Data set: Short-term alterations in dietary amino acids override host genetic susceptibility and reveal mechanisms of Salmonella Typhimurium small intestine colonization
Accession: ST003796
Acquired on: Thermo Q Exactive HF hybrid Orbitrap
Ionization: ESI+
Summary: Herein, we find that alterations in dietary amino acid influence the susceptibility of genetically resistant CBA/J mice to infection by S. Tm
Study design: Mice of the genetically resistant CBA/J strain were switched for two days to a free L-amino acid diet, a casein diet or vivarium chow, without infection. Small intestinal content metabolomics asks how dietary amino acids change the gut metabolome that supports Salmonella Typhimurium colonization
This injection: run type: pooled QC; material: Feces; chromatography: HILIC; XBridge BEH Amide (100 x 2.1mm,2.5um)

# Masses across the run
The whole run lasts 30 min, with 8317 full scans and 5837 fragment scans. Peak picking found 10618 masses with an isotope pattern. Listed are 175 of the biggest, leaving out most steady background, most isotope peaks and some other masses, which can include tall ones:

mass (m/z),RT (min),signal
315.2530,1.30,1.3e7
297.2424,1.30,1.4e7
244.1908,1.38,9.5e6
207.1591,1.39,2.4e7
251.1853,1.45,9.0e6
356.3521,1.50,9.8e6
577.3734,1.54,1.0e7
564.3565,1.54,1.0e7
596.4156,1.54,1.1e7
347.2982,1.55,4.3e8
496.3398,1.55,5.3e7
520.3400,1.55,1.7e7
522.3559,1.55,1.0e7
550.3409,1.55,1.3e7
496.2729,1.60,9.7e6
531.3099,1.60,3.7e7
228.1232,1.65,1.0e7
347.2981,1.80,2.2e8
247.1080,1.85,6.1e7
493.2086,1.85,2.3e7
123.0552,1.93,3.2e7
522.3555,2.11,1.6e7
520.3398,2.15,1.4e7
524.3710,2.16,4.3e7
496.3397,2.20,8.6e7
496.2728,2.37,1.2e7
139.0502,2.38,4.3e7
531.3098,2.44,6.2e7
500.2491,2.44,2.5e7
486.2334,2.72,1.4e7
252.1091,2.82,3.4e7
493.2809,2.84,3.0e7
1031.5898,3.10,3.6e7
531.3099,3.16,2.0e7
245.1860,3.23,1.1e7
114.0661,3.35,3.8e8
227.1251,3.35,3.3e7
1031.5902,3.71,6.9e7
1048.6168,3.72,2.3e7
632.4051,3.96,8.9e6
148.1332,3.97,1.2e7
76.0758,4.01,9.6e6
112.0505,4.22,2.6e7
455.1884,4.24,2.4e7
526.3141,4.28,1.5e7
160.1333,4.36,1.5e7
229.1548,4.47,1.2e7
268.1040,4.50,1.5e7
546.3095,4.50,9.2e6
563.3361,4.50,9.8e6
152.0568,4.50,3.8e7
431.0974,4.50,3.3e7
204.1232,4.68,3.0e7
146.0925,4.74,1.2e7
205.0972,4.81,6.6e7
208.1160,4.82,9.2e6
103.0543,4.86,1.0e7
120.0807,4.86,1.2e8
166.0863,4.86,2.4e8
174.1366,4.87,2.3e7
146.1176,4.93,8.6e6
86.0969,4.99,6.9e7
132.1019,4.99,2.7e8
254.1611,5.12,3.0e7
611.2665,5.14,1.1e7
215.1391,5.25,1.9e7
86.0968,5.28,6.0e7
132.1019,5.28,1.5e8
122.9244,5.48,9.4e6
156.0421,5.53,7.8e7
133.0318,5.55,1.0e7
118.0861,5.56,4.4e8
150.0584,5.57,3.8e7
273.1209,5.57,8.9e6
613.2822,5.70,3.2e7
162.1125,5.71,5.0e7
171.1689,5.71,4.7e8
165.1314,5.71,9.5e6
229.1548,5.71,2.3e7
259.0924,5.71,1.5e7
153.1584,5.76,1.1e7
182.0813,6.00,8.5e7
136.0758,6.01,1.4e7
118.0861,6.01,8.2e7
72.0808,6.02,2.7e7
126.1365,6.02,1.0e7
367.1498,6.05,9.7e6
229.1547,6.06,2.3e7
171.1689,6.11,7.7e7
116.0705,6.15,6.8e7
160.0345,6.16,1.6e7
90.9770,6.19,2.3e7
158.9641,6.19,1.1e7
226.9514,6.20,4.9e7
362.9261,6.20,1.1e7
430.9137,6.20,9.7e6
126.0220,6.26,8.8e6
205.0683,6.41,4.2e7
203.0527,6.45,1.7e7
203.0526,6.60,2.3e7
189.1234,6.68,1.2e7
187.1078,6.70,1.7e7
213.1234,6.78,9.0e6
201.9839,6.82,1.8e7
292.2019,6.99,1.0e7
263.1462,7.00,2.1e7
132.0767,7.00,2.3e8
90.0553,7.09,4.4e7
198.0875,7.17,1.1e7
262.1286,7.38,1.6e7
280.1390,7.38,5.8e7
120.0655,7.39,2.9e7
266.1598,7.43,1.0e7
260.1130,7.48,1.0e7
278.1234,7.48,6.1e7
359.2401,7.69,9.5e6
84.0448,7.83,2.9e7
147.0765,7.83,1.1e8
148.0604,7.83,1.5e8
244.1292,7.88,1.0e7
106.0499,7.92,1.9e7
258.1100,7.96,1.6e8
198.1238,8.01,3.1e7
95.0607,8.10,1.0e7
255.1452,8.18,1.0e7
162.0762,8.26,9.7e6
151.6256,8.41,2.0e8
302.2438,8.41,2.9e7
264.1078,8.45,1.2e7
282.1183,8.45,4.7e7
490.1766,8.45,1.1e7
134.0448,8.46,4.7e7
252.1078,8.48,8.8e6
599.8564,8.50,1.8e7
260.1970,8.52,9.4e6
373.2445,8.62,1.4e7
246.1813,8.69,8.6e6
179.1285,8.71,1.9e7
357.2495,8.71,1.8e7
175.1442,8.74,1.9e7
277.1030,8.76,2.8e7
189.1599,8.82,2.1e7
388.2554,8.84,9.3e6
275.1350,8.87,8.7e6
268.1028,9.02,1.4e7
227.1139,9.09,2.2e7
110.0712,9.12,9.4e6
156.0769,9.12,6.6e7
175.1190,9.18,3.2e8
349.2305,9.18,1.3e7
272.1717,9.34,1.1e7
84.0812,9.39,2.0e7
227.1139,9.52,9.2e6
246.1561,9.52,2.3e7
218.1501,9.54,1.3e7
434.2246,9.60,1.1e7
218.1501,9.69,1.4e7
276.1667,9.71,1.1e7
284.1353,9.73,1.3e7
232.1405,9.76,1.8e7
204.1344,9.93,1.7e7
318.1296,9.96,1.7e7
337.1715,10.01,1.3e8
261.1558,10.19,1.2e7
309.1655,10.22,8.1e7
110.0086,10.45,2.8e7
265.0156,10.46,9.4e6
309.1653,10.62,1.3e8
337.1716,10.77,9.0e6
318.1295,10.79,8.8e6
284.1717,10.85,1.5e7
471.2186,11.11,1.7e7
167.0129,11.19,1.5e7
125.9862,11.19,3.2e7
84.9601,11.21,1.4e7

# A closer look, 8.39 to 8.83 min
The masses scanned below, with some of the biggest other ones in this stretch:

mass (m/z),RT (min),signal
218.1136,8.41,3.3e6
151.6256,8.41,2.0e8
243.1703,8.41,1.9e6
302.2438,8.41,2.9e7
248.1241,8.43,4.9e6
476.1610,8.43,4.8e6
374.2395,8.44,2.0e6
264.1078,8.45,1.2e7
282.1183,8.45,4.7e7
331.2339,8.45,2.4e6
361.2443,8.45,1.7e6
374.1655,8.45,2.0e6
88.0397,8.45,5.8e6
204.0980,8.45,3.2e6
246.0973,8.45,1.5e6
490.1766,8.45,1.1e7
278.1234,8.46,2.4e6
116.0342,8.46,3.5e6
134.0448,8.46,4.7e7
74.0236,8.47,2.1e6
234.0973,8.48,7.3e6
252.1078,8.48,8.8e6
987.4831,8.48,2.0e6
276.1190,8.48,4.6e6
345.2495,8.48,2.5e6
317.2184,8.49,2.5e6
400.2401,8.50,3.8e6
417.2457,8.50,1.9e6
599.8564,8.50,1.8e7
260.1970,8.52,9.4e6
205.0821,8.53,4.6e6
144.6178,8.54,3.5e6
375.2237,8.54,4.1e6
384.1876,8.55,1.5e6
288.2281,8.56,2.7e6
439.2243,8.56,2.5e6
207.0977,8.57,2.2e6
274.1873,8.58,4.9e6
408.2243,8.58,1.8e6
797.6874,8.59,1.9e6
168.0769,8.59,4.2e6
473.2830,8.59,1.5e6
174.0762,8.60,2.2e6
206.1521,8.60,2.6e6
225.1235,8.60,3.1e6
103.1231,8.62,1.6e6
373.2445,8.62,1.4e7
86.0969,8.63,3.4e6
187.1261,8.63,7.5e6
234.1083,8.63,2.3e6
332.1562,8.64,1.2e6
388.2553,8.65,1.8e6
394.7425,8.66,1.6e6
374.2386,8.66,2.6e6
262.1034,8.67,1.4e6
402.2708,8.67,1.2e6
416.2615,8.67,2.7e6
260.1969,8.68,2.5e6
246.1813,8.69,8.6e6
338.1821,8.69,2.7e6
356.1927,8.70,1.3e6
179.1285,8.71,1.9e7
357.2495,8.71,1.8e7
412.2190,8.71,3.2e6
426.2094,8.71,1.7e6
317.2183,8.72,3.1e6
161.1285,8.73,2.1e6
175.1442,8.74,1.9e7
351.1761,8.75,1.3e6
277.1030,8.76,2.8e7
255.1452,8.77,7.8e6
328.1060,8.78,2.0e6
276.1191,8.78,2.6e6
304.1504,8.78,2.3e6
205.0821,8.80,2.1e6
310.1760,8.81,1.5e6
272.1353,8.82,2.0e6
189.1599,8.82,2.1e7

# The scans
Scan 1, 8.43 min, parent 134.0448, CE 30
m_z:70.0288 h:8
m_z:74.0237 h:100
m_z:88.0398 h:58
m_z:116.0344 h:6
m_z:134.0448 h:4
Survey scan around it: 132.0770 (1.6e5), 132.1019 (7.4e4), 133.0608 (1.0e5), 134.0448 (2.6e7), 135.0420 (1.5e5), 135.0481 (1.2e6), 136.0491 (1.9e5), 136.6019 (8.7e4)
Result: Best structure, with high confidence: Aspartic acid, NC(CC(=O)O)C(=O)O (C4H7NO4, [M+H]+). Estimated probability 0.97. Likely class: Carboxylic acids and derivatives.
Peak assignments: m/z 134.0448 C4H8NO4+ precursor; m/z 116.0344 C4H6NO3+; m/z 88.0398 C3H6NO2+; m/z 74.0237 C2H4NO2+; m/z 70.0288 C3H4NO+
Possible structures for C4H7NO4 [M+H]+ (probability): 97% Aspartic acid, NC(CC(=O)O)C(=O)O; 3% none of these

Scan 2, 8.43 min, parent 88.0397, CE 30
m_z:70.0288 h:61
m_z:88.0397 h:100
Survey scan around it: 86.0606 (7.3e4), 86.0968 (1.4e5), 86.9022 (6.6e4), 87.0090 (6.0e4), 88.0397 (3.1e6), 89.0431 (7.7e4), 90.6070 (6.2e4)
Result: Appears at about the same time as scan 1, whose fragments include this mass, so it may be a piece broken off in the ion source. Going by this scan only: Ion formula C3H6NO2+; adduct and structure open. Estimated probability 0.92.
Peak assignments: m/z 88.0397 C3H6NO2+ precursor; m/z 70.0288 C3H4NO+
Possible structures for C3H5NO2 [M+H]+ (probability): 29% Dehydroalanine, C=C(N)C(=O)O; 71% none of these

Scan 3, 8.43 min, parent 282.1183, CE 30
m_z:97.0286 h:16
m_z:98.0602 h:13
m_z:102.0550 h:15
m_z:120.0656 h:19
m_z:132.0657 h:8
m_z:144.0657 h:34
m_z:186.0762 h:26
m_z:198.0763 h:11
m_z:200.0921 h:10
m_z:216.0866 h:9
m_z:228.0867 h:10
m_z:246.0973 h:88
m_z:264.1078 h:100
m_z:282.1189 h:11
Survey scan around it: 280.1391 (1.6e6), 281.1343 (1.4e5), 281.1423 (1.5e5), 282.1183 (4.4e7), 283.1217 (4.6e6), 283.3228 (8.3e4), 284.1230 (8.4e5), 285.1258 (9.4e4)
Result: C10H20NO8+; most likely C10H19NO8 as [M+H]+. No structure assigned. Estimated probability 1.00.
Peak assignments: m/z 282.1189 C10H20NO8+ precursor; m/z 264.1078 C10H18NO7+; m/z 246.0973 C10H16NO6+; m/z 228.0867 C10H14NO5+; m/z 216.0866 C9H14NO5+; m/z 200.0921 C9H14NO4+; m/z 198.0763 C9H12NO4+; m/z 186.0762 C8H12NO4+; m/z 144.0657 C6H10NO3+; m/z 132.0657 C5H10NO3+; m/z 120.0656 C4H10NO3+; m/z 102.0550 C4H8NO2+; m/z 98.0602 C5H8NO+; m/z 97.0286 C5H5O2+
Possible structures for C10H19NO8 [M+H]+ (probability): 9% CC(O)C(NCC1(O)OCC(O)C(O)C1O)C(=O)O; 6% CC(O)C(NCC(=O)C(O)C(O)C(O)CO)C(=O)O; 6% CC(O)C(NC(C=O)C(O)C(O)C(O)CO)C(=O)O (in silico); 4% N-(1-Deoxy-1-fructosyl)threonine, CC(O)C(NCC1(O)OC(CO)C(O)C1O)C(=O)O; 75% none of these

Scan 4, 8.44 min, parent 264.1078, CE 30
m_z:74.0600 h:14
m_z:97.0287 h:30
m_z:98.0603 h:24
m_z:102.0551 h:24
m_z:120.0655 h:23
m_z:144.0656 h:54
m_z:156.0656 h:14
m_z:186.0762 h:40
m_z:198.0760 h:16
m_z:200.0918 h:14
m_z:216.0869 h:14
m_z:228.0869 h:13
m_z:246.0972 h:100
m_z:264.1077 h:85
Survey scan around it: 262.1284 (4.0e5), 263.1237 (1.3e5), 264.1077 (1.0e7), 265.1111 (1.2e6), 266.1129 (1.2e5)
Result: Appears at about the same time as scan 3, and together they fit one molecule, C10H19NO8, as [M+H]+ there and [M+H-H2O]+ here. The ion is then C10H18NO7+.
Peak assignments: m/z 264.1077 C10H18NO7+ precursor; m/z 246.0972 C10H16NO6+; m/z 228.0869 C10H14NO5+; m/z 216.0869 C9H14NO5+; m/z 200.0918 C9H14NO4+; m/z 198.0760 C9H12NO4+; m/z 186.0762 C8H12NO4+; m/z 156.0656 C7H10NO3+; m/z 144.0656 C6H10NO3+; m/z 120.0655 C4H10NO3+; m/z 102.0551 C4H8NO2+; m/z 98.0603 C5H8NO+; m/z 97.0287 C5H5O2+; m/z 74.0600 C3H8NO+

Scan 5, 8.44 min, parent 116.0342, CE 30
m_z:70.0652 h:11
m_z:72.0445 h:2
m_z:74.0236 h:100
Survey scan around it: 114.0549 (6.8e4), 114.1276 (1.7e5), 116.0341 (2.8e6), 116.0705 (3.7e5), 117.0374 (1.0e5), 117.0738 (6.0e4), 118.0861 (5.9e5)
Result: Comes out with scan 1, and together they fit one molecule, C4H7NO4, as [M+H]+ there and [M+H-H2O]+ here. That would make the ion C4H6NO3+.
Peak assignments: m/z 74.0236 C2H4NO2+

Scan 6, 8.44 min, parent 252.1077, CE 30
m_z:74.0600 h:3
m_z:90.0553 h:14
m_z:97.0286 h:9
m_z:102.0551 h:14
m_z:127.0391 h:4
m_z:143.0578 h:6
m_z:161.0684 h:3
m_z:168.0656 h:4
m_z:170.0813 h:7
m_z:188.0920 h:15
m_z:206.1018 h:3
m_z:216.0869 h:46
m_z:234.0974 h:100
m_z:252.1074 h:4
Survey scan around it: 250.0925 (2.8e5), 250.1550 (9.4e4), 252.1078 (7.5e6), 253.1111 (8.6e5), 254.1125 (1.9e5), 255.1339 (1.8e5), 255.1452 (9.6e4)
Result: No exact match. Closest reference: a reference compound, CC(C)CC(NC(C=O)C(O)C(O)C(O)CO)C(=O)O ([M+H]+ 294.1547), shifted by -42.0470 (-C3H6). 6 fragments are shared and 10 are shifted. That gives C9H17NO7 ([M+H]+). Treat the relationship as a lead only.
Peak assignments: m/z 252.1074 C9H18NO7+ precursor; m/z 234.0974 C9H16NO6+; m/z 216.0869 C9H14NO5+; m/z 206.1018 C8H16NO5+; m/z 188.0920 C8H14NO4+; m/z 170.0813 C8H12NO3+; m/z 168.0656 C8H10NO3+; m/z 127.0391 C6H7O3+; m/z 97.0286 C5H5O2+; m/z 90.0553 C3H8NO2+

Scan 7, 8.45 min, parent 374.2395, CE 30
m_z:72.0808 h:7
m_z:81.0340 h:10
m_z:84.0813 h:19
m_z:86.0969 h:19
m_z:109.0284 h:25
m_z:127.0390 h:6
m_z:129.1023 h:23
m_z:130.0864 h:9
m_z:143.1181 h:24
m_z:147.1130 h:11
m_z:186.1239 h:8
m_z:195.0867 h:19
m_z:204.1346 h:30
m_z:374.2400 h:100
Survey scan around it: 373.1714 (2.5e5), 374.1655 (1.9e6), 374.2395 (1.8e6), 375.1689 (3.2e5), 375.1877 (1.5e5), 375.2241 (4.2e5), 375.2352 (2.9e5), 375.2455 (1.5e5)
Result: C16H32N5O5+; most likely C16H31N5O5 as [M+H]+. No structure assigned. Estimated probability 0.95. Likely class: Polypeptides.
Peak assignments: m/z 374.2400 C16H32N5O5+ precursor; m/z 204.1346 C8H18N3O3+; m/z 186.1239 C8H16N3O2+; m/z 147.1130 C6H15N2O2+; m/z 143.1181 C7H15N2O+; m/z 130.0864 C6H12NO2+; m/z 129.1023 C6H13N2O+; m/z 127.0390 C6H7O3+; m/z 109.0284 C6H5O2+; m/z 86.0969 C5H12N+; m/z 84.0813 C5H10N+; m/z 81.0340 C5H5O+; m/z 72.0808 C4H10N+
Possible structures for C16H31N5O5 [M+H]+ (probability): 19% CC(C)CC(NC(=O)CN)C(=O)NCC(=O)NC(CCCCN)C(=O)O (in silico); 81% none of these

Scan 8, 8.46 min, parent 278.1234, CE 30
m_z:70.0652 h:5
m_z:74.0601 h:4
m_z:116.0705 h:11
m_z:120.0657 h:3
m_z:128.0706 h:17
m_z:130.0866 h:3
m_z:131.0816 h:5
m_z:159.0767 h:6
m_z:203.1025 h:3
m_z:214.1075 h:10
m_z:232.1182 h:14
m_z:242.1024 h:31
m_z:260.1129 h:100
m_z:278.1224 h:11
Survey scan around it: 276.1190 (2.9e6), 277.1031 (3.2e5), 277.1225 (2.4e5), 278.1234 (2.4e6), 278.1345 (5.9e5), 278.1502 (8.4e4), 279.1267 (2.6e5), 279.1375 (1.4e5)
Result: C11H20NO7+; most likely C11H19NO7 as [M+H]+. No structure assigned. Estimated probability 0.98. Likely class: Carboxylic acids and derivatives.
Peak assignments: m/z 278.1224 C11H20NO7+ precursor; m/z 260.1129 C11H18NO6+; m/z 242.1024 C11H16NO5+; m/z 232.1182 C10H18NO5+; m/z 214.1075 C10H16NO4+; m/z 128.0706 C6H10NO2+; m/z 116.0705 C5H10NO2+; m/z 70.0652 C4H8N+
Possible structures for C11H19NO7 [M+H]+ (probability): 14% N-(1-Deoxy-1-fructosyl)proline, O=C(O)C1CCCN1CC1(O)OC(CO)C(O)C1O; 14% O=C(O)C1CCCN1CC1(O)OCC(O)C(O)C1O; 4% O=C(OCC1OC(O)C(O)C(O)C1O)C1CCCN1; 4% O=CC(O)C(O)C(O)C(O)CN1CCCC1C(=O)O (in silico); 64% none of these

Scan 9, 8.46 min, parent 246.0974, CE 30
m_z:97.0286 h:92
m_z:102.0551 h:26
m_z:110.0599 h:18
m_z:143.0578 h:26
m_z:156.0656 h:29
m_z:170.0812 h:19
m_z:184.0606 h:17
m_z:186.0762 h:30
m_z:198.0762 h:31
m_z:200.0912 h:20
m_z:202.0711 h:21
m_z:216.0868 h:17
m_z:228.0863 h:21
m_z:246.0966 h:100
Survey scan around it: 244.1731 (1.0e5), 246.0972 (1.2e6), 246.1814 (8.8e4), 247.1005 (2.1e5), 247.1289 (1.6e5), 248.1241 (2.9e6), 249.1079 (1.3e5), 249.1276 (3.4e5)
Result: Comes out with scan 3, and together they fit one molecule, C10H19NO8, as [M+H]+ there and [M+H-2H2O]+ here. So this ion is probably C10H16NO6+.
Peak assignments: m/z 246.0966 C10H16NO6+ precursor; m/z 228.0863 C10H14NO5+; m/z 216.0868 C9H14NO5+; m/z 202.0711 C8H12NO5+; m/z 200.0912 C9H14NO4+; m/z 198.0762 C9H12NO4+; m/z 186.0762 C8H12NO4+; m/z 184.0606 C8H10NO4+; m/z 170.0812 C8H12NO3+; m/z 156.0656 C7H10NO3+; m/z 110.0599 C6H8NO+; m/z 102.0551 C4H8NO2+; m/z 97.0286 C5H5O2+

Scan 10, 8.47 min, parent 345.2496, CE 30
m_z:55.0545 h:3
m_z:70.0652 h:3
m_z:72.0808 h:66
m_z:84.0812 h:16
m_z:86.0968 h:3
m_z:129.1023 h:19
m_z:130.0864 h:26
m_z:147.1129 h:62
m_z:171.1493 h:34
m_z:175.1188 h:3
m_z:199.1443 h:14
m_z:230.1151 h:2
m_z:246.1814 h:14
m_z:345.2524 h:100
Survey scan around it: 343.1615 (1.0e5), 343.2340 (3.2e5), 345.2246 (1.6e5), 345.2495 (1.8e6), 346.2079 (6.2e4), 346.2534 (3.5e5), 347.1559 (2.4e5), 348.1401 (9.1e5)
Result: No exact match. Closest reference: leucylvalyllysine, CC(C)CC(N)C(=O)NC(C(=O)NC(CCCCN)C(=O)O)C(C)C ([M+H]+ 359.2653), shifted by -14.0157 (-CH2). (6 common, 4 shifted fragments) Formula C16H32N4O4, [M+H]+. Treat the relationship as a lead only.
Peak assignments: m/z 345.2524 C16H33N4O4+ precursor; m/z 246.1814 C11H24N3O3+; m/z 199.1443 C10H19N2O2+; m/z 171.1493 C9H19N2O+; m/z 147.1129 C6H15N2O2+; m/z 130.0864 C6H12NO2+; m/z 129.1023 C6H13N2O+; m/z 86.0968 C5H12N+; m/z 84.0812 C5H10N+; m/z 72.0808 C4H10N+; m/z 70.0652 C4H8N+

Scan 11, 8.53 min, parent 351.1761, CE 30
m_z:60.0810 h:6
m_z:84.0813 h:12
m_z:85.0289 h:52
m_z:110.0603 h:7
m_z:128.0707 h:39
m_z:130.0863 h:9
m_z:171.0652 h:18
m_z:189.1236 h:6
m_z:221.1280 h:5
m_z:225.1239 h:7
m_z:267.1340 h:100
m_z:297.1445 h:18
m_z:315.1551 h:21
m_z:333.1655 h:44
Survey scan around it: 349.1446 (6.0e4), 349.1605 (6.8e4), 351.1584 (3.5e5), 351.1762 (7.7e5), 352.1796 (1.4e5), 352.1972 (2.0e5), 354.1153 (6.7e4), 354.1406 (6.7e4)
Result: C14H27N2O8+; most likely C14H26N2O8 as [M+H]+. No structure assigned. Estimated probability 0.98.
Peak assignments: m/z 333.1655 C14H25N2O7+; m/z 315.1551 C14H23N2O6+; m/z 297.1445 C14H21N2O5+; m/z 267.1340 C13H19N2O4+; m/z 225.1239 C11H17N2O3+; m/z 221.1280 C12H17N2O2+; m/z 189.1236 C8H17N2O3+; m/z 171.0652 C8H11O4+; m/z 130.0863 C6H12NO2+; m/z 128.0707 C6H10NO2+; m/z 110.0603 C6H8NO+; m/z 85.0289 C4H5O2+; m/z 84.0813 C5H10N+; m/z 60.0810 C3H10N+

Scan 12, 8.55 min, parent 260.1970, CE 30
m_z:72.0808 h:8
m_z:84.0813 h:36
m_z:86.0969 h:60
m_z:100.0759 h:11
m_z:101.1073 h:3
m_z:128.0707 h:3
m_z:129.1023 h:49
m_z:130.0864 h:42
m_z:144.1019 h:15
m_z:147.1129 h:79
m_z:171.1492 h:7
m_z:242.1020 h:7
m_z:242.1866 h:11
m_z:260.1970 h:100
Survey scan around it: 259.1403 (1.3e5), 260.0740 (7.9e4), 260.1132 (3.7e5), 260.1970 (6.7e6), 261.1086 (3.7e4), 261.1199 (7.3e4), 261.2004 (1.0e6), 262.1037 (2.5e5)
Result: Ion formula C12H26N3O3+; adduct and structure open. Estimated probability 1.00. Likely class: Carboxylic acids and derivatives.
Peak assignments: m/z 260.1970 C12H26N3O3+ precursor; m/z 242.1866 C12H24N3O2+; m/z 171.1492 C9H19N2O+; m/z 147.1129 C6H15N2O2+; m/z 144.1019 C7H14NO2+; m/z 130.0864 C6H12NO2+; m/z 129.1023 C6H13N2O+; m/z 128.0707 C6H10NO2+; m/z 101.1073 C5H13N2+; m/z 100.0759 C5H10NO+; m/z 86.0969 C5H12N+; m/z 84.0813 C5H10N+; m/z 72.0808 C4H10N+

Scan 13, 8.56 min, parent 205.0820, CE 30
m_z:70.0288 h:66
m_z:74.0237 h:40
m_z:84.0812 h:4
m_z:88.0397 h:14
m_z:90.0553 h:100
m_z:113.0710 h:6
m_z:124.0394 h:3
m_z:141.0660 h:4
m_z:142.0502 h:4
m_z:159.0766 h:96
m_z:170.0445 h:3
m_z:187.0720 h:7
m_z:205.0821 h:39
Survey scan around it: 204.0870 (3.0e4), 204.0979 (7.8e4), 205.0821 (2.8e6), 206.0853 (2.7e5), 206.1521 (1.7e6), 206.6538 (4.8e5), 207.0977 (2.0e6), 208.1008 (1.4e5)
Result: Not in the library, but it fragments like Aspartyl-Aspartate (NC(CC(=O)O)C(=O)NC(CC(=O)O)C(=O)O) offset by -43.9898 = -CO2. (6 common, 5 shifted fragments) Likely C7H12N2O5, observed as [M+H]+. The scaffold is a hypothesis.
Peak assignments: m/z 205.0821 C7H13N2O5+ precursor; m/z 187.0720 C7H11N2O4+; m/z 159.0766 C6H11N2O3+; m/z 141.0660 C6H9N2O2+; m/z 124.0394 C6H6NO2+; m/z 90.0553 C3H8NO2+; m/z 88.0397 C3H6NO2+; m/z 84.0812 C5H10N+; m/z 74.0237 C2H4NO2+; m/z 70.0288 C3H4NO+

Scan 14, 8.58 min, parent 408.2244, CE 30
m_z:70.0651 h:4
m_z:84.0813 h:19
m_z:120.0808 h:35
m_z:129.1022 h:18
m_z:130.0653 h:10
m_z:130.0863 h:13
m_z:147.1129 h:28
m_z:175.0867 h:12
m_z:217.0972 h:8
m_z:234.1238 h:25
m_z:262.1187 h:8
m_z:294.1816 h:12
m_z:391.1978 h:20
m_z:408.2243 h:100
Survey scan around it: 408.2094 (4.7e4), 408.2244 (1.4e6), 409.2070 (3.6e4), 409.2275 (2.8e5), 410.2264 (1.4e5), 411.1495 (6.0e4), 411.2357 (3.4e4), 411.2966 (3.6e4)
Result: Ion formula C19H30N5O5+; adduct and structure open. Estimated probability 1.00. Likely class: Polypeptides.
Peak assignments: m/z 408.2243 C19H30N5O5+ precursor; m/z 391.1978 C19H27N4O5+; m/z 294.1816 C15H24N3O3+; m/z 262.1187 C13H16N3O3+; m/z 234.1238 C12H16N3O2+; m/z 217.0972 C12H13N2O2+; m/z 175.0867 C10H11N2O+; m/z 147.1129 C6H15N2O2+; m/z 130.0863 C6H12NO2+; m/z 130.0653 C9H8N+; m/z 129.1022 C6H13N2O+; m/z 120.0808 C8H10N+; m/z 84.0813 C5H10N+; m/z 70.0651 C4H8N+

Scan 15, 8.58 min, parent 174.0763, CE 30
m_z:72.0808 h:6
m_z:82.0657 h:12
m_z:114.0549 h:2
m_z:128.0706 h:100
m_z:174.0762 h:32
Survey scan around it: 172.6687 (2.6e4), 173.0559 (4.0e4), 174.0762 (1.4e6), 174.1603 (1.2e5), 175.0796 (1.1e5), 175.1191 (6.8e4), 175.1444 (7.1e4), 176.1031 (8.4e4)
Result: C7H12NO4+; most likely C7H11NO4 as [M+H]+. No structure assigned. Estimated probability 0.97. Likely class: Carboxylic acids and derivatives.
Peak assignments: m/z 174.0762 C7H12NO4+ precursor; m/z 128.0706 C6H10NO2+; m/z 82.0657 C5H8N+; m/z 72.0808 C4H10N+

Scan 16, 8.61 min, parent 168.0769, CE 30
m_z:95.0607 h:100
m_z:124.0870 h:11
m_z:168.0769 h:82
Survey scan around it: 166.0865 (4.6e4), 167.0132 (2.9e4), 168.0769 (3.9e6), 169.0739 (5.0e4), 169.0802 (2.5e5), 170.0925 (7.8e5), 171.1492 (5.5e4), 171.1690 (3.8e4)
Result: Likely Spinacine, O=C(O)C1Cc2[nH]cnc2CN1 (C7H9N3O2, [M+H]+). Estimated probability 0.86. Likely class: Carboxylic acids and derivatives.
Peak assignments: m/z 168.0769 C7H10N3O2+ precursor; m/z 124.0870 C6H10N3+; m/z 95.0607 C5H7N2+
Possible structures for C7H9N3O2 [M+H]+ (probability): 86% Spinacine, O=C(O)C1Cc2[nH]cnc2CN1; 14% none of these

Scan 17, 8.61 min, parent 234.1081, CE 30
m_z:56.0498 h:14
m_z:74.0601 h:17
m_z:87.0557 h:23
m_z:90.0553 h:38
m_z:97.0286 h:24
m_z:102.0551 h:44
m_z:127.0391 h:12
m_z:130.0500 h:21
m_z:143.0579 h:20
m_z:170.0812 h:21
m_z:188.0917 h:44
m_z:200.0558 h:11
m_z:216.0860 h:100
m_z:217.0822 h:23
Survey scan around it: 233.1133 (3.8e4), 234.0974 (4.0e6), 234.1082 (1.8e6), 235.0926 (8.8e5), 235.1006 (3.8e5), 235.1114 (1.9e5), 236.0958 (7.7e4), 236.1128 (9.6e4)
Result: C8H16N3O5+; most likely C8H15N3O5 as [M+H]+. No structure assigned. Estimated probability 0.91. Likely class: Carboxylic acids and derivatives. The spectrum may be mixed.
Peak assignments: m/z 217.0822 C8H13N2O5+; m/z 130.0500 C5H8NO3+; m/z 127.0391 C6H7O3+; m/z 102.0551 C4H8NO2+; m/z 97.0286 C5H5O2+; m/z 90.0553 C3H8NO2+; m/z 87.0557 C3H7N2O+; m/z 74.0601 C3H8NO+; m/z 56.0498 C3H6N+
Possible structures for C8H15N3O5 [M+H]+ (probability): 41% Asn-Thr, CC(O)C(NC(=O)C(N)CC(N)=O)C(=O)O; 59% none of these

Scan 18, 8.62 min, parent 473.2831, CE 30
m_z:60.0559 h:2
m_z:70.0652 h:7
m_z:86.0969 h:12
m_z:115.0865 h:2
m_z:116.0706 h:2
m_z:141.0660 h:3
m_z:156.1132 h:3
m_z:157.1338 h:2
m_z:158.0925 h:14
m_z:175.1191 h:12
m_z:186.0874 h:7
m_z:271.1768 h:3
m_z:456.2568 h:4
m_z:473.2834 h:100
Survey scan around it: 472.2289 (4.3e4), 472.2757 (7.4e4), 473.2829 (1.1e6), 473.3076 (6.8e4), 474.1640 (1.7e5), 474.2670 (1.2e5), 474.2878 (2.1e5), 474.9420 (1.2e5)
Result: C19H37N8O6+; most likely C19H36N8O6 as [M+H]+. No structure assigned. Estimated probability 0.99.
Peak assignments: m/z 473.2834 C19H37N8O6+ precursor; m/z 456.2568 C19H34N7O6+; m/z 271.1768 C12H23N4O3+; m/z 186.0874 C7H12N3O3+; m/z 175.1191 C6H15N4O2+; m/z 158.0925 C6H12N3O2+; m/z 157.1338 C8H17N2O+; m/z 156.1132 C7H14N3O+; m/z 141.0660 C6H9N2O2+; m/z 116.0706 C5H10NO2+; m/z 115.0865 C5H11N2O+; m/z 86.0969 C5H12N+; m/z 70.0652 C4H8N+

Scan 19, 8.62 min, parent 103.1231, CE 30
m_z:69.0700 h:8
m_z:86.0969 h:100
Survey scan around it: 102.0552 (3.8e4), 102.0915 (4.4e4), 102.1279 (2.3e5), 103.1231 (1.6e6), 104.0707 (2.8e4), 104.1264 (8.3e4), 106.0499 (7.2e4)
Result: Ion formula C5H15N2+; adduct and structure open. Estimated probability 1.00. Likely class: Organonitrogen compounds. Possibly formed in the source.
Peak assignments: m/z 86.0969 C5H12N+

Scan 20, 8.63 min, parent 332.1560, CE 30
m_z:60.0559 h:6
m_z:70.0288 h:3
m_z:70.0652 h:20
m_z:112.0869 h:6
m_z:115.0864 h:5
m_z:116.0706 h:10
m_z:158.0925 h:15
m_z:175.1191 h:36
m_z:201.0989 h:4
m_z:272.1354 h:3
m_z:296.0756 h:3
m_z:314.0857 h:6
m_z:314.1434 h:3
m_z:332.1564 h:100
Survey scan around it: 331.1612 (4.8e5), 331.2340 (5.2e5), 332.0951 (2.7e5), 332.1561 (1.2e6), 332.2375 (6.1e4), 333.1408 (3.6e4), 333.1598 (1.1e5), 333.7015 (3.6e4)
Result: C12H22N5O6+; most likely C12H21N5O6 as [M+H]+. No structure assigned. Estimated probability 0.98.
Peak assignments: m/z 332.1564 C12H22N5O6+ precursor; m/z 272.1354 C10H18N5O4+; m/z 201.0989 C7H13N4O3+; m/z 175.1191 C6H15N4O2+; m/z 158.0925 C6H12N3O2+; m/z 116.0706 C5H10NO2+; m/z 115.0864 C5H11N2O+; m/z 112.0869 C5H10N3+; m/z 70.0652 C4H8N+; m/z 70.0288 C3H4NO+

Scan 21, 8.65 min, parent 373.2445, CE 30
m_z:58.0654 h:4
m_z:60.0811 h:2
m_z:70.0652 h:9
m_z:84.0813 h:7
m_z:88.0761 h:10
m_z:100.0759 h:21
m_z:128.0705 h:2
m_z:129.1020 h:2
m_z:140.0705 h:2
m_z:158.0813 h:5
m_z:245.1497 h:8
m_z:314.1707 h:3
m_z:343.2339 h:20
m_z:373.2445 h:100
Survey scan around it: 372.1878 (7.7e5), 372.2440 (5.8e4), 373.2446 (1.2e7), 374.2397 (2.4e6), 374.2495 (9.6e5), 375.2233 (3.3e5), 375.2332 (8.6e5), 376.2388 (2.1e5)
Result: Ion formula C17H33N4O5+; adduct and structure open. Estimated probability 0.93.
Peak assignments: m/z 373.2445 C17H33N4O5+ precursor; m/z 343.2339 C16H31N4O4+; m/z 314.1707 C14H24N3O5+; m/z 245.1497 C11H21N2O4+; m/z 158.0813 C7H12NO3+; m/z 140.0705 C7H10NO2+; m/z 129.1020 C6H13N2O+; m/z 128.0705 C6H10NO2+; m/z 100.0759 C5H10NO+; m/z 88.0761 C4H10NO+; m/z 84.0813 C5H10N+; m/z 70.0652 C4H8N+; m/z 60.0811 C3H10N+; m/z 58.0654 C3H8N+

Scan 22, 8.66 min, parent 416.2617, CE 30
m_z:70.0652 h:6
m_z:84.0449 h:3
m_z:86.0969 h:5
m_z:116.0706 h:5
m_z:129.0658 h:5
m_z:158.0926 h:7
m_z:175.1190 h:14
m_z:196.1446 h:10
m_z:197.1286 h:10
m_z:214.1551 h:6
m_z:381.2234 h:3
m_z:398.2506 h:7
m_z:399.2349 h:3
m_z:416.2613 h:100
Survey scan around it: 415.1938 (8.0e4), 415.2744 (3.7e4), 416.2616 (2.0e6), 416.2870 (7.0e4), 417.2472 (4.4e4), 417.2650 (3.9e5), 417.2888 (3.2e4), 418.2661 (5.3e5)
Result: Ion formula C17H34N7O5+; adduct and structure open. Estimated probability 0.99. Likely class: Polypeptides.
Peak assignments: m/z 416.2613 C17H34N7O5+ precursor; m/z 399.2349 C17H31N6O5+; m/z 398.2506 C17H32N7O4+; m/z 214.1551 C10H20N3O2+; m/z 197.1286 C10H17N2O2+; m/z 196.1446 C10H18N3O+; m/z 175.1190 C6H15N4O2+; m/z 158.0926 C6H12N3O2+; m/z 129.0658 C5H9N2O2+; m/z 116.0706 C5H10NO2+; m/z 86.0969 C5H12N+; m/z 84.0449 C4H6NO+; m/z 70.0652 C4H8N+

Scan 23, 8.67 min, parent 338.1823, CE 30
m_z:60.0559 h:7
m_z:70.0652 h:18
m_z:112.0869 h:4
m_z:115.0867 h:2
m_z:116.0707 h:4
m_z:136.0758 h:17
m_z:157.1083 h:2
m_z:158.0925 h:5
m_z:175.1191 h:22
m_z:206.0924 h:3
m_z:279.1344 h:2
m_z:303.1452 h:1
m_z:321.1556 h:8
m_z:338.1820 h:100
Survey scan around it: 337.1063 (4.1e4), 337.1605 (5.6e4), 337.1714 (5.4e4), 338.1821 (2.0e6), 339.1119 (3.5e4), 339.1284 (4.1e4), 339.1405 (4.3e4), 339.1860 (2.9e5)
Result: Likely Kyotorphin, N=C(N)NCCCC(NC(=O)C(N)Cc1ccc(O)cc1)C(=O)O or a close isomer (C15H23N5O4, [M+H]+). Estimated probability 0.81. Likely class: Carboxylic acids and derivatives.
Peak assignments: m/z 338.1820 C15H24N5O4+ precursor; m/z 321.1556 C15H21N4O4+; m/z 303.1452 C15H19N4O3+; m/z 279.1344 C14H19N2O4+; m/z 206.0924 C10H12N3O2+; m/z 175.1191 C6H15N4O2+; m/z 158.0925 C6H12N3O2+; m/z 157.1083 C6H13N4O+; m/z 136.0758 C8H10NO+; m/z 116.0707 C5H10NO2+; m/z 115.0867 C5H11N2O+; m/z 112.0869 C5H10N3+; m/z 70.0652 C4H8N+

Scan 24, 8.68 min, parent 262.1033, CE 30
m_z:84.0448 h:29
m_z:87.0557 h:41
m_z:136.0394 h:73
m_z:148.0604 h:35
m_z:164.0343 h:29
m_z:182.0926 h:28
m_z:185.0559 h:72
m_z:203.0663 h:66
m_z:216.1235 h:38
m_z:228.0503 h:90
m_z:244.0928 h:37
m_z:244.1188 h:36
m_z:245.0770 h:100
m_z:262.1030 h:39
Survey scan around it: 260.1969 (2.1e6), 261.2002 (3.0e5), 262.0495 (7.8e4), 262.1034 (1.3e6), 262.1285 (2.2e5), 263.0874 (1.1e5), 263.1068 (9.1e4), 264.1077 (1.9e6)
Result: C9H16N3O6+; most likely C9H15N3O6 as [M+H]+. No structure assigned. Estimated probability 0.96. Likely class: Carboxylic acids and derivatives.
Peak assignments: m/z 262.1030 C9H16N3O6+ precursor; m/z 245.0770 C9H13N2O6+; m/z 244.0928 C9H14N3O5+; m/z 203.0663 C7H11N2O5+; m/z 185.0559 C7H9N2O4+; m/z 182.0926 C8H12N3O2+; m/z 164.0343 C8H6NO3+; m/z 148.0604 C5H10NO4+; m/z 136.0394 C7H6NO2+; m/z 87.0557 C3H7N2O+; m/z 84.0448 C4H6NO+
Possible structures for C9H15N3O6 [M+H]+ (probability): 22% Gln-Asp, NC(=O)CCC(N)C(=O)NC(CC(=O)O)C(=O)O; 16% Asn-Glu, NC(=O)CC(N)C(=O)NC(CCC(=O)O)C(=O)O; 8% aspartylglutamine, NC(=O)CCC(NC(=O)C(N)CC(=O)O)C(=O)O; 3% glu-asn, NC(=O)CC(NC(=O)C(N)CCC(=O)O)C(=O)O; 51% none of these

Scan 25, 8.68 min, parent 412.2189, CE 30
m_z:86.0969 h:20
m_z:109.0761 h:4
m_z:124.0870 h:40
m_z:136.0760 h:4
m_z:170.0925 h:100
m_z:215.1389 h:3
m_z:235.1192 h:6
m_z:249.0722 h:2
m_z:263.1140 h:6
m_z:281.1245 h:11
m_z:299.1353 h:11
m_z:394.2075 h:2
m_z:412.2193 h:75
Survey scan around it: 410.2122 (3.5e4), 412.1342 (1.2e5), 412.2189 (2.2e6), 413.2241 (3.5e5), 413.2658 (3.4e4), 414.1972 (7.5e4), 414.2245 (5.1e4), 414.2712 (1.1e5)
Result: C18H30N5O6+; most likely C18H29N5O6 as [M+H]+. No structure assigned. Estimated probability 0.93. Likely class: Polypeptides.
Peak assignments: m/z 412.2193 C18H30N5O6+ precursor; m/z 299.1353 C12H19N4O5+; m/z 281.1245 C12H17N4O4+; m/z 263.1140 C12H15N4O3+; m/z 235.1192 C11H15N4O2+; m/z 170.0925 C7H12N3O2+; m/z 124.0870 C6H10N3+; m/z 109.0761 C6H9N2+; m/z 86.0969 C5H12N+
Possible structures for C18H29N5O6 [M+H]+ (probability): 8% CCC(C)C(N)C(=O)NC(CCC(=O)O)C(=O)NC(Cc1cn(C)cn1)C(=O)O (in silico); 6% CC(C)CC(N)C(=O)NC(CCC(=O)O)C(=O)NC(Cc1cn(C)cn1)C(=O)O (in silico); 86% none of these

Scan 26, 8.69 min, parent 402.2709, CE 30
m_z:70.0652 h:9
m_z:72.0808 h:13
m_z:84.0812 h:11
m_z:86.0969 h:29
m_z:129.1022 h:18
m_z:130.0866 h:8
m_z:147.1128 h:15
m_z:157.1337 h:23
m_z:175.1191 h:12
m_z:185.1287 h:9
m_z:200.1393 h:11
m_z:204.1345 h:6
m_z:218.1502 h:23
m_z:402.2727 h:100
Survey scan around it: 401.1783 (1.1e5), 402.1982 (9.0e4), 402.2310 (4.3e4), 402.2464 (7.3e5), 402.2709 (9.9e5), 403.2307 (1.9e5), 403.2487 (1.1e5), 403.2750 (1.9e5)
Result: C18H36N5O5+; most likely C18H35N5O5 as [M+H]+. No structure assigned. Estimated probability 0.98. Likely class: Polypeptides.
Peak assignments: m/z 402.2727 C18H36N5O5+ precursor; m/z 218.1502 C9H20N3O3+; m/z 204.1345 C8H18N3O3+; m/z 200.1393 C9H18N3O2+; m/z 185.1287 C9H17N2O2+; m/z 175.1191 C6H15N4O2+; m/z 157.1337 C8H17N2O+; m/z 147.1128 C6H15N2O2+; m/z 130.0866 C6H12NO2+; m/z 129.1022 C6H13N2O+; m/z 86.0969 C5H12N+; m/z 84.0812 C5H10N+; m/z 72.0808 C4H10N+; m/z 70.0652 C4H8N+

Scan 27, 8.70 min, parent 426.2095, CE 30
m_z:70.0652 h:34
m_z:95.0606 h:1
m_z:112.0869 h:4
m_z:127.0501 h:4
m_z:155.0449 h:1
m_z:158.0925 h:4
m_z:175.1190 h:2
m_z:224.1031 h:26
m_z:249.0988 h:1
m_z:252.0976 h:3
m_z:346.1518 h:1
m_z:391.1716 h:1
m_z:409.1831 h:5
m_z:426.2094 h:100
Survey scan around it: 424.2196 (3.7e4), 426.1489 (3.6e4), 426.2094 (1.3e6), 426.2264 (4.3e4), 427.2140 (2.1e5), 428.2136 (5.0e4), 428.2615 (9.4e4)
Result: C17H28N7O6+; most likely C17H27N7O6 as [M+H]+. No structure assigned. Estimated probability 0.84.
Peak assignments: m/z 426.2094 C17H28N7O6+ precursor; m/z 409.1831 C17H25N6O6+; m/z 252.0976 C11H14N3O4+; m/z 224.1031 C10H14N3O3+; m/z 175.1190 C6H15N4O2+; m/z 158.0925 C6H12N3O2+; m/z 155.0449 C6H7N2O3+; m/z 127.0501 C5H7N2O2+; m/z 112.0869 C5H10N3+; m/z 70.0652 C4H8N+

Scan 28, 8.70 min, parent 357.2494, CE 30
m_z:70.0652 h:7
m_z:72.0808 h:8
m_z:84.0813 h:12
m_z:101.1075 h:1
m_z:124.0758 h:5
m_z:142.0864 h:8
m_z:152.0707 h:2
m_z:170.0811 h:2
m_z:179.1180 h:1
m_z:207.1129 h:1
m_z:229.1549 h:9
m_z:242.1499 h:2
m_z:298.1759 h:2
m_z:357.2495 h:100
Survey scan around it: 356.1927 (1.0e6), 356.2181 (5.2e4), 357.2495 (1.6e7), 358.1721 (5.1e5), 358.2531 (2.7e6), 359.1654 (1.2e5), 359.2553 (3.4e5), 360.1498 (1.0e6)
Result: Tentative composition C17H33N4O4+. This spectrum alone may not be enough to confirm it. Estimated probability 0.81.
Peak assignments: m/z 357.2495 C17H33N4O4+ precursor; m/z 298.1759 C14H24N3O4+; m/z 242.1499 C11H20N3O3+; m/z 229.1549 C11H21N2O3+; m/z 179.1180 C10H15N2O+; m/z 170.0811 C8H12NO3+; m/z 152.0707 C8H10NO2+; m/z 142.0864 C7H12NO2+; m/z 124.0758 C7H10NO+; m/z 101.1075 C5H13N2+; m/z 84.0813 C5H10N+; m/z 72.0808 C4H10N+; m/z 70.0652 C4H8N+

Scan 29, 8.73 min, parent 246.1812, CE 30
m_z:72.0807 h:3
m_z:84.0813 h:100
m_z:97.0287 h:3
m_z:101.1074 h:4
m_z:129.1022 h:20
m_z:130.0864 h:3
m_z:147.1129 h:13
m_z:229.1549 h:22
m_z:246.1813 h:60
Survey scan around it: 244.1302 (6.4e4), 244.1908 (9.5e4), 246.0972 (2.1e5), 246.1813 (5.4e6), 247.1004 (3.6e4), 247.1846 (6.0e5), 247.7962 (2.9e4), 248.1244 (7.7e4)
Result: C11H24N3O3+; most likely C11H23N3O3 as [M+H]+. No structure assigned. Estimated probability 0.99. Likely class: Carboxylic acids and derivatives.
Peak assignments: m/z 246.1813 C11H24N3O3+ precursor; m/z 229.1549 C11H21N2O3+; m/z 147.1129 C6H15N2O2+; m/z 129.1022 C6H13N2O+; m/z 84.0813 C5H10N+

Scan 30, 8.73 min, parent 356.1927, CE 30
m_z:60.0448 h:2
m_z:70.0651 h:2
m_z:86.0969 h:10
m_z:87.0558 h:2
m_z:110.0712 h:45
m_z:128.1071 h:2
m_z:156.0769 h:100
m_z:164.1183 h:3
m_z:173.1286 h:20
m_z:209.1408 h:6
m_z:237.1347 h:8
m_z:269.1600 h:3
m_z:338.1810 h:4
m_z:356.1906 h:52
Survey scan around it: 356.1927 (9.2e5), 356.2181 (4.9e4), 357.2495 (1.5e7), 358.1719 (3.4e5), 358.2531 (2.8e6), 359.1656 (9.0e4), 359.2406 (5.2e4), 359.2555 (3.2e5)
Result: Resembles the [M+H]+ spectrum of Ser-His (NC(CO)C(=O)NC(Cc1cnc[nH]1)C(=O)O, m/z 243.1088); the precursor differs by +C6H11NO. 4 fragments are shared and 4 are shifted. So [M+H]+ of C15H25N5O5. The formula is firmer than the structure.
Peak assignments: m/z 356.1906 C15H26N5O5+ precursor; m/z 173.1286 C8H17N2O2+; m/z 156.0769 C6H10N3O2+; m/z 110.0712 C5H8N3+; m/z 60.0448 C2H6NO+

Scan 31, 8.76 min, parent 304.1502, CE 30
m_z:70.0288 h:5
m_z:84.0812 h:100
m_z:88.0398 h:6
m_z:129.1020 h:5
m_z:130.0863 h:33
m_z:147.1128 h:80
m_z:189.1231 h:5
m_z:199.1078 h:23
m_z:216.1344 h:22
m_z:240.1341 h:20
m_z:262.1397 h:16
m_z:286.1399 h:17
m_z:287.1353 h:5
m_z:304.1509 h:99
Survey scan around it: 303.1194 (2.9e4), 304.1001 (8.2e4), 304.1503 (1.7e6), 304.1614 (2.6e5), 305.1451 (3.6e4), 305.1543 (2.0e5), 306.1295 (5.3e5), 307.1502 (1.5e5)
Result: C12H22N3O6+; most likely C12H21N3O6 as [M+H]+. No structure assigned. Estimated probability 0.98. Likely class: Carboxylic acids and derivatives.
Peak assignments: m/z 304.1509 C12H22N3O6+ precursor; m/z 286.1399 C12H20N3O5+; m/z 262.1397 C10H20N3O5+; m/z 240.1341 C11H18N3O3+; m/z 216.1344 C9H18N3O3+; m/z 199.1078 C9H15N2O3+; m/z 189.1231 C8H17N2O3+; m/z 147.1128 C6H15N2O2+; m/z 130.0863 C6H12NO2+; m/z 129.1020 C6H13N2O+; m/z 88.0398 C3H6NO2+; m/z 84.0812 C5H10N+; m/z 70.0288 C3H4NO+

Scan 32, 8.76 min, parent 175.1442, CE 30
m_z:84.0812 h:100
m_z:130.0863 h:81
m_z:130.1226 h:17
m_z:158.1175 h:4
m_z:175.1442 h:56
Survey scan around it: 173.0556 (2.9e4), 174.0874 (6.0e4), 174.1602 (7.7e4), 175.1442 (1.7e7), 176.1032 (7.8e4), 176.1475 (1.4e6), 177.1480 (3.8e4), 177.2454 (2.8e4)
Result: C8H19N2O2+; most likely C8H18N2O2 as [M+H]+. No structure assigned. Estimated probability 0.81. Likely class: Carboxylic acids and derivatives.
Peak assignments: m/z 175.1442 C8H19N2O2+ precursor; m/z 158.1175 C8H16NO2+; m/z 130.1226 C7H16NO+; m/z 130.0863 C6H12NO2+; m/z 84.0812 C5H10N+
Possible structures for C8H18N2O2 [M+H]+ (probability): 38% N6,N6-Dimethyllysine, CN(C)CCCCC(N)C(=O)O; 5% 2-amino-6-(ethylamino)hexanoic acid, CCNCCCCC(N)C(=O)O; 57% none of these

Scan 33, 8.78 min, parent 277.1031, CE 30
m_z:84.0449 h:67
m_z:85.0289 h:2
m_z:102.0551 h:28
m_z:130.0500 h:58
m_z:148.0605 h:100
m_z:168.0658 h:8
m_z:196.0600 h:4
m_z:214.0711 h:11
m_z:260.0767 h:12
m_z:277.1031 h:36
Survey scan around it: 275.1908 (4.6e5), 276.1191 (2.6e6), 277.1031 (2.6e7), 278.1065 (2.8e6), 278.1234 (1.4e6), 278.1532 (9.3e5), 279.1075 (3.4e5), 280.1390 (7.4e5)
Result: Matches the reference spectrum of .gamma.-Glutamyl-L-glutamic Acid. Formula C10H16N2O7, ion [M+H]+, structure NC(CCC(=O)NC(CCC(=O)O)C(=O)O)C(=O)O. Compound class: Organic acids and derivatives / Carboxylic acids and derivatives.
Peak assignments: m/z 277.1031 C10H17N2O7+ precursor; m/z 260.0767 C10H14NO7+; m/z 214.0711 C9H12NO5+; m/z 196.0600 C9H10NO4+; m/z 168.0658 C8H10NO3+; m/z 148.0605 C5H10NO4+ from *NC(CCC(=O)O)C(=O)O; m/z 130.0500 C5H8NO3+ from *C(=O)CCC(N)C(=O)O; m/z 102.0551 C4H8NO2+ from *CCC(N)C(=O)O; m/z 85.0289 C4H5O2+; m/z 84.0449 C4H6NO+

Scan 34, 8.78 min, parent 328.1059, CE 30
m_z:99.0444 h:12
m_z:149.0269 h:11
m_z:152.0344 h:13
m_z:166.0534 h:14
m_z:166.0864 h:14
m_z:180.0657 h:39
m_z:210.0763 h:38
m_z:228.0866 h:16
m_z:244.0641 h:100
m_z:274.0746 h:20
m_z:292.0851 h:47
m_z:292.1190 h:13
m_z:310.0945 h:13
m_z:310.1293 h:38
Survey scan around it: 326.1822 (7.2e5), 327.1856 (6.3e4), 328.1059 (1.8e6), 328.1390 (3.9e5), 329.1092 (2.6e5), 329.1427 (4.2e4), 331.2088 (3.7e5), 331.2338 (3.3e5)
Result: C11H22NO8S+; most likely C11H21NO8S as [M+H]+. No structure assigned. Estimated probability 0.92. Likely class: Carboxylic acids and derivatives.
Peak assignments: m/z 292.0851 C11H18NO6S+; m/z 274.0746 C11H16NO5S+; m/z 244.0641 C10H14NO4S+; m/z 228.0866 C10H14NO5+; m/z 210.0763 C10H12NO4+; m/z 180.0657 C9H10NO3+; m/z 166.0864 C9H12NO2+; m/z 166.0534 C5H12NO3S+; m/z 152.0344 C7H6NO3+; m/z 149.0269 C5H9O3S+; m/z 99.0444 C5H7O2+

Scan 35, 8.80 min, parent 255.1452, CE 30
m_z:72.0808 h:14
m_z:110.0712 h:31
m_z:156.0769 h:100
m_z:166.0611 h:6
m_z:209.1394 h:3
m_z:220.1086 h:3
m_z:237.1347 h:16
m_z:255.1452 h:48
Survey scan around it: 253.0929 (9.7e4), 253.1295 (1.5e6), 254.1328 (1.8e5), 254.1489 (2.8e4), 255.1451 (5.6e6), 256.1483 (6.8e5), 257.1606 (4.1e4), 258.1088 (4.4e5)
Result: [M+H]+ of C11H18N4O3; a weak lead is valylhistidine, CC(C)C(N)C(=O)NC(Cc1cnc[nH]1)C(=O)O or something close to it. Estimated probability 0.67. Likely class: Carboxylic acids and derivatives.
Peak assignments: m/z 255.1452 C11H19N4O3+ precursor; m/z 237.1347 C11H17N4O2+; m/z 166.0611 C7H8N3O2+; m/z 156.0769 C6H10N3O2+; m/z 110.0712 C5H8N3+; m/z 72.0808 C4H10N+

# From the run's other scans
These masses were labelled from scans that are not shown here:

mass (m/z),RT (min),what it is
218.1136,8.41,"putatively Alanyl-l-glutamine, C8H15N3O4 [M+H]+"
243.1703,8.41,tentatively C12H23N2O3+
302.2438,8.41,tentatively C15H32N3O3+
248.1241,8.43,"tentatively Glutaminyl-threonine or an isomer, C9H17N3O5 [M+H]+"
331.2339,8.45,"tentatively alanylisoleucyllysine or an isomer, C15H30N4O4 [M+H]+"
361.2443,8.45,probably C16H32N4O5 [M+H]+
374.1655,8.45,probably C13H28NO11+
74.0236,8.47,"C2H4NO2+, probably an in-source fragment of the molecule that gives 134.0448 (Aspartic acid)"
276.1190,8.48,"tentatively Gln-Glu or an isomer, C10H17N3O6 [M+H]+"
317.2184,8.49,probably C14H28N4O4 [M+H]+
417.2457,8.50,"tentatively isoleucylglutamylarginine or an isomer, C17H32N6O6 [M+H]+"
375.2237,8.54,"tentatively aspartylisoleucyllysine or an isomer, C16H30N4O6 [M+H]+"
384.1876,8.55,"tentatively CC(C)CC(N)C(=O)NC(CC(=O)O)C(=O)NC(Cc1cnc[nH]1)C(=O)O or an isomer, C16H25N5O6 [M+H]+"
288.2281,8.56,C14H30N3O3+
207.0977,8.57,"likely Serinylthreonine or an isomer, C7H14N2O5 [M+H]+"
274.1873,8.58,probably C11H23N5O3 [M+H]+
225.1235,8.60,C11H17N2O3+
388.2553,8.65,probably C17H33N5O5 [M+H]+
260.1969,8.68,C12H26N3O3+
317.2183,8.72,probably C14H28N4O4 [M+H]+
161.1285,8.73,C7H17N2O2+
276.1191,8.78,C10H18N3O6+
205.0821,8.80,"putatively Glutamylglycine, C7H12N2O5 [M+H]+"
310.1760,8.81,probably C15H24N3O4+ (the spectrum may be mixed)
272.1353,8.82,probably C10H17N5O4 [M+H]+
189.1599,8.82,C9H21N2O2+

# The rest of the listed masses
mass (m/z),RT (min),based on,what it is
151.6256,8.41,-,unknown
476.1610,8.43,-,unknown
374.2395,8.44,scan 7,probably C16H31N5O5 [M+H]+
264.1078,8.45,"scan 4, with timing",probably [M+H-H2O]+ of the molecule that gives 282.1183 (C10H19NO8)
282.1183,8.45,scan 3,probably C10H19NO8 [M+H]+
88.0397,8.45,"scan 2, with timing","C3H6NO2+, probably an in-source fragment of the molecule that gives 134.0448 (Aspartic acid)"
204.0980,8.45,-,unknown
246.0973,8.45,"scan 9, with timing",probably [M+H-2H2O]+ of the molecule that gives 282.1183 (C10H19NO8)
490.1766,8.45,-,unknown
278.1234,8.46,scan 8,probably C11H19NO7 [M+H]+
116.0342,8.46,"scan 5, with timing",probably [M+H-H2O]+ of the molecule that gives 134.0448 (Aspartic acid)
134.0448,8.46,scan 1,"Aspartic acid, C4H7NO4 [M+H]+"
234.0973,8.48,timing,probably [M+H-H2O]+ of the molecule that gives 252.1078 (C9H17NO7)
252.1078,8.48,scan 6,probably C9H17NO7 [M+H]+
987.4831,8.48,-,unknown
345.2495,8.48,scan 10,probably C16H32N4O4 [M+H]+
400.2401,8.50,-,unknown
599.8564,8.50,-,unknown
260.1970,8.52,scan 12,C12H26N3O3+
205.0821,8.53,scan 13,probably C7H12N2O5 [M+H]+
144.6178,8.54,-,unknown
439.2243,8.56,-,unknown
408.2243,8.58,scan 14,C19H30N5O5+
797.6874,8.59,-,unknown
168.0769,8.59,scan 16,"likely Spinacine, C7H9N3O2 [M+H]+"
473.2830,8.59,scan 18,probably C19H36N8O6 [M+H]+
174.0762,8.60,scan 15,probably C7H11NO4 [M+H]+
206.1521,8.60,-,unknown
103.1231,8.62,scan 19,C5H15N2+
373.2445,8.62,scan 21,C17H33N4O5+
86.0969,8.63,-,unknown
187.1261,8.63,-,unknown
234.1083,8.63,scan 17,probably C8H15N3O5 [M+H]+ (the spectrum may be mixed)
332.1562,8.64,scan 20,probably C12H21N5O6 [M+H]+
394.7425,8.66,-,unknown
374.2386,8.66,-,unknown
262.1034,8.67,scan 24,probably C9H15N3O6 [M+H]+
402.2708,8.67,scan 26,probably C18H35N5O5 [M+H]+
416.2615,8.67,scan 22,C17H34N7O5+
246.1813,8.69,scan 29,probably C11H23N3O3 [M+H]+
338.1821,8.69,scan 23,"likely Kyotorphin or an isomer, C15H23N5O4 [M+H]+"
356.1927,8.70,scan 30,probably C15H25N5O5 [M+H]+
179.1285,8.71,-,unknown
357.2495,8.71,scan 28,tentatively C17H33N4O4+
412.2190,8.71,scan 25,probably C18H29N5O6 [M+H]+
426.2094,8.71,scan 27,probably C17H27N7O6 [M+H]+
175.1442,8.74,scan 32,probably C8H18N2O2 [M+H]+
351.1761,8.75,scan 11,probably C14H26N2O8 [M+H]+
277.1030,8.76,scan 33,"putatively .gamma.-Glutamyl-L-glutamic Acid, C10H16N2O7 [M+H]+"
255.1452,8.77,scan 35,"tentatively valylhistidine or an isomer, C11H18N4O3 [M+H]+"
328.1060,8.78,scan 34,probably C11H21NO8S [M+H]+
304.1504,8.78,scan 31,probably C12H21N3O6 [M+H]+

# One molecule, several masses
- At 8.45 min, 3 masses probably come from one molecule, C10H19NO8: 282.1183 [M+H]+, 264.1078 [M+H-H2O]+ and 246.0973 [M+H-2H2O]+.
- At 8.46 min, 4 masses probably come from one molecule, Aspartic acid (C4H7NO4): 134.0448 [M+H]+, 116.0342 [M+H-H2O]+, 74.0236 fragment and 88.0397 fragment.
- At 8.48 min, 2 masses probably come from one molecule, C9H17NO7: 252.1078 [M+H]+ and 234.0973 [M+H-H2O]+.